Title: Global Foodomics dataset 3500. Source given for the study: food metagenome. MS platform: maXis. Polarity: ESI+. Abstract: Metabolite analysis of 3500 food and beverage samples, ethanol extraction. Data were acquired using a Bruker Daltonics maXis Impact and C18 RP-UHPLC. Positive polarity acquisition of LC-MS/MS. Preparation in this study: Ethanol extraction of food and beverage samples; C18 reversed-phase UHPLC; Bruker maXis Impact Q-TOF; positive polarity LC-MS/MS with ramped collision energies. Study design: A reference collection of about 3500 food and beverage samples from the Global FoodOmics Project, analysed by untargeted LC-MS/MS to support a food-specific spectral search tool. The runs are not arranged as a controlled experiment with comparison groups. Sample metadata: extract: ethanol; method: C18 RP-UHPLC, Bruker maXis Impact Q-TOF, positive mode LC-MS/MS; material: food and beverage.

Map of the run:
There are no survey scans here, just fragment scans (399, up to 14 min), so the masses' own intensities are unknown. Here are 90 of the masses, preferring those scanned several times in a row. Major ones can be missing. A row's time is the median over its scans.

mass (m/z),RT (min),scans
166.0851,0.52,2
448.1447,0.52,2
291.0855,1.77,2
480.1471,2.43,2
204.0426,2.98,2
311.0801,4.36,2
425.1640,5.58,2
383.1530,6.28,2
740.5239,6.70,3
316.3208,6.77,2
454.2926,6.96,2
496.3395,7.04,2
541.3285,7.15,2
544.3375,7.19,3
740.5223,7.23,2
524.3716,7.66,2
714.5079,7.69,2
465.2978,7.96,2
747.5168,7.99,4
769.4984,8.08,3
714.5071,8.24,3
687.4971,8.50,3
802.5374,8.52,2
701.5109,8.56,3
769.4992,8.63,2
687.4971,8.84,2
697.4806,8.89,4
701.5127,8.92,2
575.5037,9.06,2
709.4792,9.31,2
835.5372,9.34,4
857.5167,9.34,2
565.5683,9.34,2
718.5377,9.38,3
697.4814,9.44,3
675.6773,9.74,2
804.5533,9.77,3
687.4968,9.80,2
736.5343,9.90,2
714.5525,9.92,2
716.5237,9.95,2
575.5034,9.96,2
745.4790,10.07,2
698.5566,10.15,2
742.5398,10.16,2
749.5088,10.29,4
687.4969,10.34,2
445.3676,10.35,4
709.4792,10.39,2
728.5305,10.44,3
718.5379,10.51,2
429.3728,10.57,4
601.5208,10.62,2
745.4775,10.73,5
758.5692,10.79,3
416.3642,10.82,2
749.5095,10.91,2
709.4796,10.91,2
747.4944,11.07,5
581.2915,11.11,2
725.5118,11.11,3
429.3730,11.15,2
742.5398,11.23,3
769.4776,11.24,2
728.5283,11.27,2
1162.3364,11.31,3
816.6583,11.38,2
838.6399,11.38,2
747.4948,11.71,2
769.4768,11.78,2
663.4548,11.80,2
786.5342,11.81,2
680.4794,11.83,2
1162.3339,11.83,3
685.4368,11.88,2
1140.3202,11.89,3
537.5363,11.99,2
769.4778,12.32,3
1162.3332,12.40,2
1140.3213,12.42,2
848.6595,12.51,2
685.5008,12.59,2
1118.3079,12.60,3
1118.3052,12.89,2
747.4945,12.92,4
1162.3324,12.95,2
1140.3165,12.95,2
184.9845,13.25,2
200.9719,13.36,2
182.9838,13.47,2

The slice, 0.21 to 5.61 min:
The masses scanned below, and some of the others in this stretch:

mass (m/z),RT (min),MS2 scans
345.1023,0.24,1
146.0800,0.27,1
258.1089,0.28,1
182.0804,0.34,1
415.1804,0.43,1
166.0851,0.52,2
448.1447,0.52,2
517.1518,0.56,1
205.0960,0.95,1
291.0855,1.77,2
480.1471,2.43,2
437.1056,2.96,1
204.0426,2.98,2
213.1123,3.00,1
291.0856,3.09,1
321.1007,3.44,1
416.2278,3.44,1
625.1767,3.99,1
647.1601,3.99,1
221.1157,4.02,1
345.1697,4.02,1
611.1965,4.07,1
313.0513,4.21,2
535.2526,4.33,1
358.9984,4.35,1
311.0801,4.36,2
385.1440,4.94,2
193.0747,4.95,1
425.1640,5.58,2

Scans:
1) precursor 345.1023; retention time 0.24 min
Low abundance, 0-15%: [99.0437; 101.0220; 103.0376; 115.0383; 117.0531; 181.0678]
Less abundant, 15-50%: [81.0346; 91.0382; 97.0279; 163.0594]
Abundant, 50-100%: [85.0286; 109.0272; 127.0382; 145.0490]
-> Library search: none. Formula: undetermined. By mass alone: 117.0531 C5H9O3+, 115.0383 C5H7O3+, 103.0376 C4H7O3+, 91.0382 C3H7O3+, 85.0286 C4H5O2+.

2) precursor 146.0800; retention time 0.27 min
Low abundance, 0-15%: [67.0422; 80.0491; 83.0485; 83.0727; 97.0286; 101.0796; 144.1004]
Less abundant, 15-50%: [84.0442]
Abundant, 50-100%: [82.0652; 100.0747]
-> Likely formula C6H11NO3 ([M+H]+, ion C6H12NO3+).
Possible structures for C6H11NO3 [M+H]+ (probability): CN1CC(O)CC1C(=O)O, p=0.30; O=C(O)C1CCC(O)CN1, p=0.09; other, p=0.61

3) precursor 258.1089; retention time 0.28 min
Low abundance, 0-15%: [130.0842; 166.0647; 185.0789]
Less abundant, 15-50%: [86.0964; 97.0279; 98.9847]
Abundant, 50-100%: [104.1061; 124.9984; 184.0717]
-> [M]+ of Glycero-3-phosphocholine (C8H21NO6P); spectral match. C[N+](C)(C)CCOP(=O)(O)OCC(O)CO A positional isomer or stereoisomer could give the same spectrum.

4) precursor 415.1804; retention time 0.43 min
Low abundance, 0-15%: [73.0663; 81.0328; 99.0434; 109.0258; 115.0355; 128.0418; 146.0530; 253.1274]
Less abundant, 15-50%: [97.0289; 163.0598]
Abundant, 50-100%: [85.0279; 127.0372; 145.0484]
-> Assigned product ions: 145.0484 C6H9O4+, 127.0372 C6H7O3+, 85.0279 C4H5O2+. Likely formula C16H30O12 ([M+H]+, ion C16H31O12+).

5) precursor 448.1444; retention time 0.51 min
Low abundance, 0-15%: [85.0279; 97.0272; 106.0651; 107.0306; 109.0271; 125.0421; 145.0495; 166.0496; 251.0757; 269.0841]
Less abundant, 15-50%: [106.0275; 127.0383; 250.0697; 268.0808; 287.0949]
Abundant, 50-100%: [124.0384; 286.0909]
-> Likely formula C18H25NO12 ([M+H]+, ion C18H26NO12+).
Possible structures for C18H25NO12 [M+H]+ (probability): O=C(OCC1OC(OC2(CO)OC(CO)C(O)C2O)C(O)C(O)C1O)c1cccnc1 (in silico), p=0.16; O=C(OCC1OC(OC2OC(CO)C(O)C(O)C2O)C(O)C(O)C1O)c1cccnc1 (in silico), p=0.05; other, p=0.79

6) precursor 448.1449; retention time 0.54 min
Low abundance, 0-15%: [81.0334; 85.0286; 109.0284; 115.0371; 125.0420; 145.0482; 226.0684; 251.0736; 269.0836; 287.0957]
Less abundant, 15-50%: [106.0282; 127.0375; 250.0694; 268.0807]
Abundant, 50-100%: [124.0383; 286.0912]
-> Likely formula C18H25NO12 ([M+H]+, ion C18H26NO12+).
Possible structures for C18H25NO12 [M+H]+ (probability): O=C(OCC1OC(OC2(CO)OC(CO)C(O)C2O)C(O)C(O)C1O)c1cccnc1 (in silico), p=0.16; O=C(OCC1OC(OC2OC(CO)C(O)C(O)C2O)C(O)C(O)C1O)c1cccnc1 (in silico), p=0.05; other, p=0.79

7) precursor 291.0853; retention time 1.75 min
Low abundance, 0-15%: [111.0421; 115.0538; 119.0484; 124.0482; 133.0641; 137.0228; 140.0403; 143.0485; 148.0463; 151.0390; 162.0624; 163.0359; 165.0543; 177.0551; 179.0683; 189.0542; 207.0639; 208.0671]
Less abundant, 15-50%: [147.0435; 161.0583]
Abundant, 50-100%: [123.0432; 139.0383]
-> Level 2: epicatechin | C15H14O6 | [M+H]+ | Oc1cc(O)c2c(c1)OC(c1ccc(O)c(O)c1)C(O)C2 Stereochemistry is not determined.

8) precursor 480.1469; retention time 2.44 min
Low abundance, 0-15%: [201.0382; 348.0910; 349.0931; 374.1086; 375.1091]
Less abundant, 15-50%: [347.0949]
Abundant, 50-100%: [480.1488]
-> Fragment formulas: 374.1086 C15H20NO10+, 201.0382 C8H9O6+. Neutral formula C20H27NO11 ([M+Na]+); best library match amygdalin, SMILES N#CC(OC1OC(COC2OC(CO)C(O)C(O)C2O)C(O)C(O)C1O)c1ccccc1. Isomers are not excluded.

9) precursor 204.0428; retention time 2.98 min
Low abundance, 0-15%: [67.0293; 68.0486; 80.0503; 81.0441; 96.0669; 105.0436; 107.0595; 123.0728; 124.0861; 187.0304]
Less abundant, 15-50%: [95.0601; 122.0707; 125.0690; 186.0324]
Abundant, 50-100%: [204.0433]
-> Likely formula C6H9N3O3S ([M+H]+, ion C6H10N3O3S+).

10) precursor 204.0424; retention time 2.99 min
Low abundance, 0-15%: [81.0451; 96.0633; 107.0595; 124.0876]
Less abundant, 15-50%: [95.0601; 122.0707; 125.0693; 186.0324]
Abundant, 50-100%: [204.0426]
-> Fragment formulas: 186.0324 C6H8N3O2S+, 125.0693 C6H9N2O+, 122.0707 C6H8N3+, 107.0595 C6H7N2+, 95.0601 C5H7N2+, 81.0451 C4H5N2+. Likely formula C6H9N3O3S ([M+H]+, ion C6H10N3O3S+).

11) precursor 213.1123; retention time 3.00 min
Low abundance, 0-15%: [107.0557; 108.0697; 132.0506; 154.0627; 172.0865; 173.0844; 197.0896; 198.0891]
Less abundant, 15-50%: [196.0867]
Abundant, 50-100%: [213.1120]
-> Fragments: 196.0867 C12H10N3+, 172.0865 C10H10N3+, 154.0627 C11H8N+. Likely formula C12H12N4 ([M+H]+, ion C12H13N4+).
Possible structures for C12H12N4 [M+H]+ (probability): Cc1cc2ncccc2c2nc(N)n(C)c12, p=0.46; other, p=0.54

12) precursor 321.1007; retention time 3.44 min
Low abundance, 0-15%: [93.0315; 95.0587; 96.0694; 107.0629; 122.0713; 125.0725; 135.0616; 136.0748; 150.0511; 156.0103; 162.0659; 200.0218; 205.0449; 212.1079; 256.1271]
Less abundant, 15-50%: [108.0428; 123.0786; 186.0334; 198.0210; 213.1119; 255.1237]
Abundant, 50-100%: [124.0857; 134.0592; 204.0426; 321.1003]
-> [M+H]+, C14H16N4O3S, O=S(=O)(Nc1nc(C)cc(C)n1)c1ccc(NC(C)=O)cc1, N4-Acetylsulfamethazine [level 2]

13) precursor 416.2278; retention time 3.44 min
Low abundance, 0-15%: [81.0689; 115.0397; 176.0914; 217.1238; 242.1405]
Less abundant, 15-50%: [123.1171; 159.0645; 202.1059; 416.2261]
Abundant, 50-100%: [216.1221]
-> Peaks explained: 216.1221 C10H18NO4+, 202.1059 C9H16NO4+, 159.0645 C7H11O4+, 123.1171 C9H15+, 115.0397 C5H7O3+, 81.0689 C6H9+. Likely formula C20H33NO8 ([M+H]+, ion C20H34NO8+).
Possible structures for C20H33NO8 [M+H]+ (probability): COC(=O)CCC(=O)OCCN1C(C)(C)CC(OC(=O)CCC(=O)O)CC1(C)C (in silico), p=0.17; other, p=0.83

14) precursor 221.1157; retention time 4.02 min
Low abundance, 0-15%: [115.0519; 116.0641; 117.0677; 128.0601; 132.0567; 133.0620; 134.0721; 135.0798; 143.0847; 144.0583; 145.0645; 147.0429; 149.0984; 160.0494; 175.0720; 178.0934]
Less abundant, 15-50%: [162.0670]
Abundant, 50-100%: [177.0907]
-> Peaks explained: 177.0907 C11H13O2+, 147.0429 C9H7O2+, 117.0677 C9H9+. The ion is C13H17O3+.
Possible structures (probability): COc1cc(CCC=O)cc2c1OC(C)C2 as [M+H]+, p=0.17; 2-methoxy-6-(oxiran-2-ylmethyl)-4-prop-2-enylphenol, C=CCc1cc(CC2CO2)c(O)c(OC)c1 as [M+H]+, p=0.06; 3-(2-hydroxy-3-methoxy-5-prop-2-enylphenyl)propane-1,2-diol, C=CCc1cc(CC(O)CO)c(O)c(OC)c1 as [M+H-H2O]+, p=0.05; other, p=0.72

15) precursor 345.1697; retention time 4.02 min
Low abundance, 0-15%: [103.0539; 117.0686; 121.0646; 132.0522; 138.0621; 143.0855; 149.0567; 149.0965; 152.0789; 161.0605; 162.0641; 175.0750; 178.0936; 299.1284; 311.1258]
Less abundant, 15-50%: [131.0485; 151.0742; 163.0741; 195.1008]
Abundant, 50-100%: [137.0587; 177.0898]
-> Likely formula C20H24O5 ([M+H]+, ion C20H25O5+).

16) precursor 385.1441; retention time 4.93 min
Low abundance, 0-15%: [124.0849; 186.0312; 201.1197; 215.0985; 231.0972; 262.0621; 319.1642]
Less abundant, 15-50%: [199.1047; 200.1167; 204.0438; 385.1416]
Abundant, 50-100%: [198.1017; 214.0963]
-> Fragments: 319.1642 C18H19N6+, 262.0621 C12H12N3O2S+, 214.0963 C12H12N3O+, 200.1167 C12H14N3+, 124.0849 C6H10N3+. Likely formula C18H20N6O2S ([M+H]+, ion C18H21N6O2S+). Likely class: Benzene and substituted derivatives.
Possible structures for C18H20N6O2S [M+H]+ (probability): Cc1cc(C)nc(Nc2ccc(S(=O)(=O)Nc3nc(C)cc(C)n3)cc2)n1 (in silico), p=0.23; other, p=0.77

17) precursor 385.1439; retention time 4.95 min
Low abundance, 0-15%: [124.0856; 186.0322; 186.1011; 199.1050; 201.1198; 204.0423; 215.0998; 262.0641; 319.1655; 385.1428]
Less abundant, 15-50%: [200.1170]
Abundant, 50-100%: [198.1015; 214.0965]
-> Assigned product ions: 214.0965 C12H12N3O+, 200.1170 C12H14N3+, 124.0856 C6H10N3+. Likely formula C18H20N6O2S ([M+H]+, ion C18H21N6O2S+). Likely class: Benzene and substituted derivatives.
Possible structures for C18H20N6O2S [M+H]+ (probability): Cc1cc(C)nc(Nc2ccc(S(=O)(=O)Nc3nc(C)cc(C)n3)cc2)n1 (in silico), p=0.23; other, p=0.77

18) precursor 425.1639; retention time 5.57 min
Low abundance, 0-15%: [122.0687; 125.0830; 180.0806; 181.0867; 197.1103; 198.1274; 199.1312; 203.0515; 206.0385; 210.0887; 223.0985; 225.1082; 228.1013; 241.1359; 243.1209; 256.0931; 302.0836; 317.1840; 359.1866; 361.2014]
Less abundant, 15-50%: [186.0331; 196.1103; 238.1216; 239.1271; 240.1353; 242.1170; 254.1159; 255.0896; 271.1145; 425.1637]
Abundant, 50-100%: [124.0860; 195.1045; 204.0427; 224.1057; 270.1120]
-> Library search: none. Candidate ion formulas, none certain: C22H25N4O3S+ 0.18.

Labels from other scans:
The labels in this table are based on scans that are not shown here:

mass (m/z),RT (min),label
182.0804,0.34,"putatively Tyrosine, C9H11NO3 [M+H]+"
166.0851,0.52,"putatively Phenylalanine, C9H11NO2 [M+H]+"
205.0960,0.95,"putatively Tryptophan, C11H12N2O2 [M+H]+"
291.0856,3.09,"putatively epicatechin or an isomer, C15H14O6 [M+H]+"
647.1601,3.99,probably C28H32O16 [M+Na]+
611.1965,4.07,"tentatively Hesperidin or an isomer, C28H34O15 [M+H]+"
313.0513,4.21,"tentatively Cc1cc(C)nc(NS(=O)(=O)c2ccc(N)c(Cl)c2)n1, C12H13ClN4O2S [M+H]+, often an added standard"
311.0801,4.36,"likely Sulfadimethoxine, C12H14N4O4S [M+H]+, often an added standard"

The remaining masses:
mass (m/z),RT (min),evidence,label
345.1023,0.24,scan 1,unknown
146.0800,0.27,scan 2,probably C6H11NO3 [M+H]+
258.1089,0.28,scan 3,"putatively Glycero-3-phosphocholine, C8H21NO6P [M]+"
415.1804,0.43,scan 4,probably C16H30O12 [M+H]+
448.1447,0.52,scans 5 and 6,probably C18H25NO12 [M+H]+
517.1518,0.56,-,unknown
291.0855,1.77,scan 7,"putatively epicatechin, C15H14O6 [M+H]+"
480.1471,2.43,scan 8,"putatively amygdalin or an isomer, C20H27NO11 [M+Na]+"
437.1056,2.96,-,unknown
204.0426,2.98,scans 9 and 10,probably C6H9N3O3S [M+H]+
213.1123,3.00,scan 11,probably C12H12N4 [M+H]+
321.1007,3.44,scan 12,"putatively N4-Acetylsulfamethazine, C14H16N4O3S [M+H]+"
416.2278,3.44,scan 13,probably C20H33NO8 [M+H]+
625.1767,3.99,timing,probably [M+H]+ of the molecule that gives 647.1601 (C28H32O16)
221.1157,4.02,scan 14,C13H17O3+
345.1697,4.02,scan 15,probably C20H24O5 [M+H]+
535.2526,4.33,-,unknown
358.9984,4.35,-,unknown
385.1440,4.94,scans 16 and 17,probably C18H20N6O2S [M+H]+
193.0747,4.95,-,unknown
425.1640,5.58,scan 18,unknown

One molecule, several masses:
- At 3.99 min, 2 masses probably come from one molecule, C28H32O16: 647.1601 [M+Na]+ and 625.1767 [M+H]+.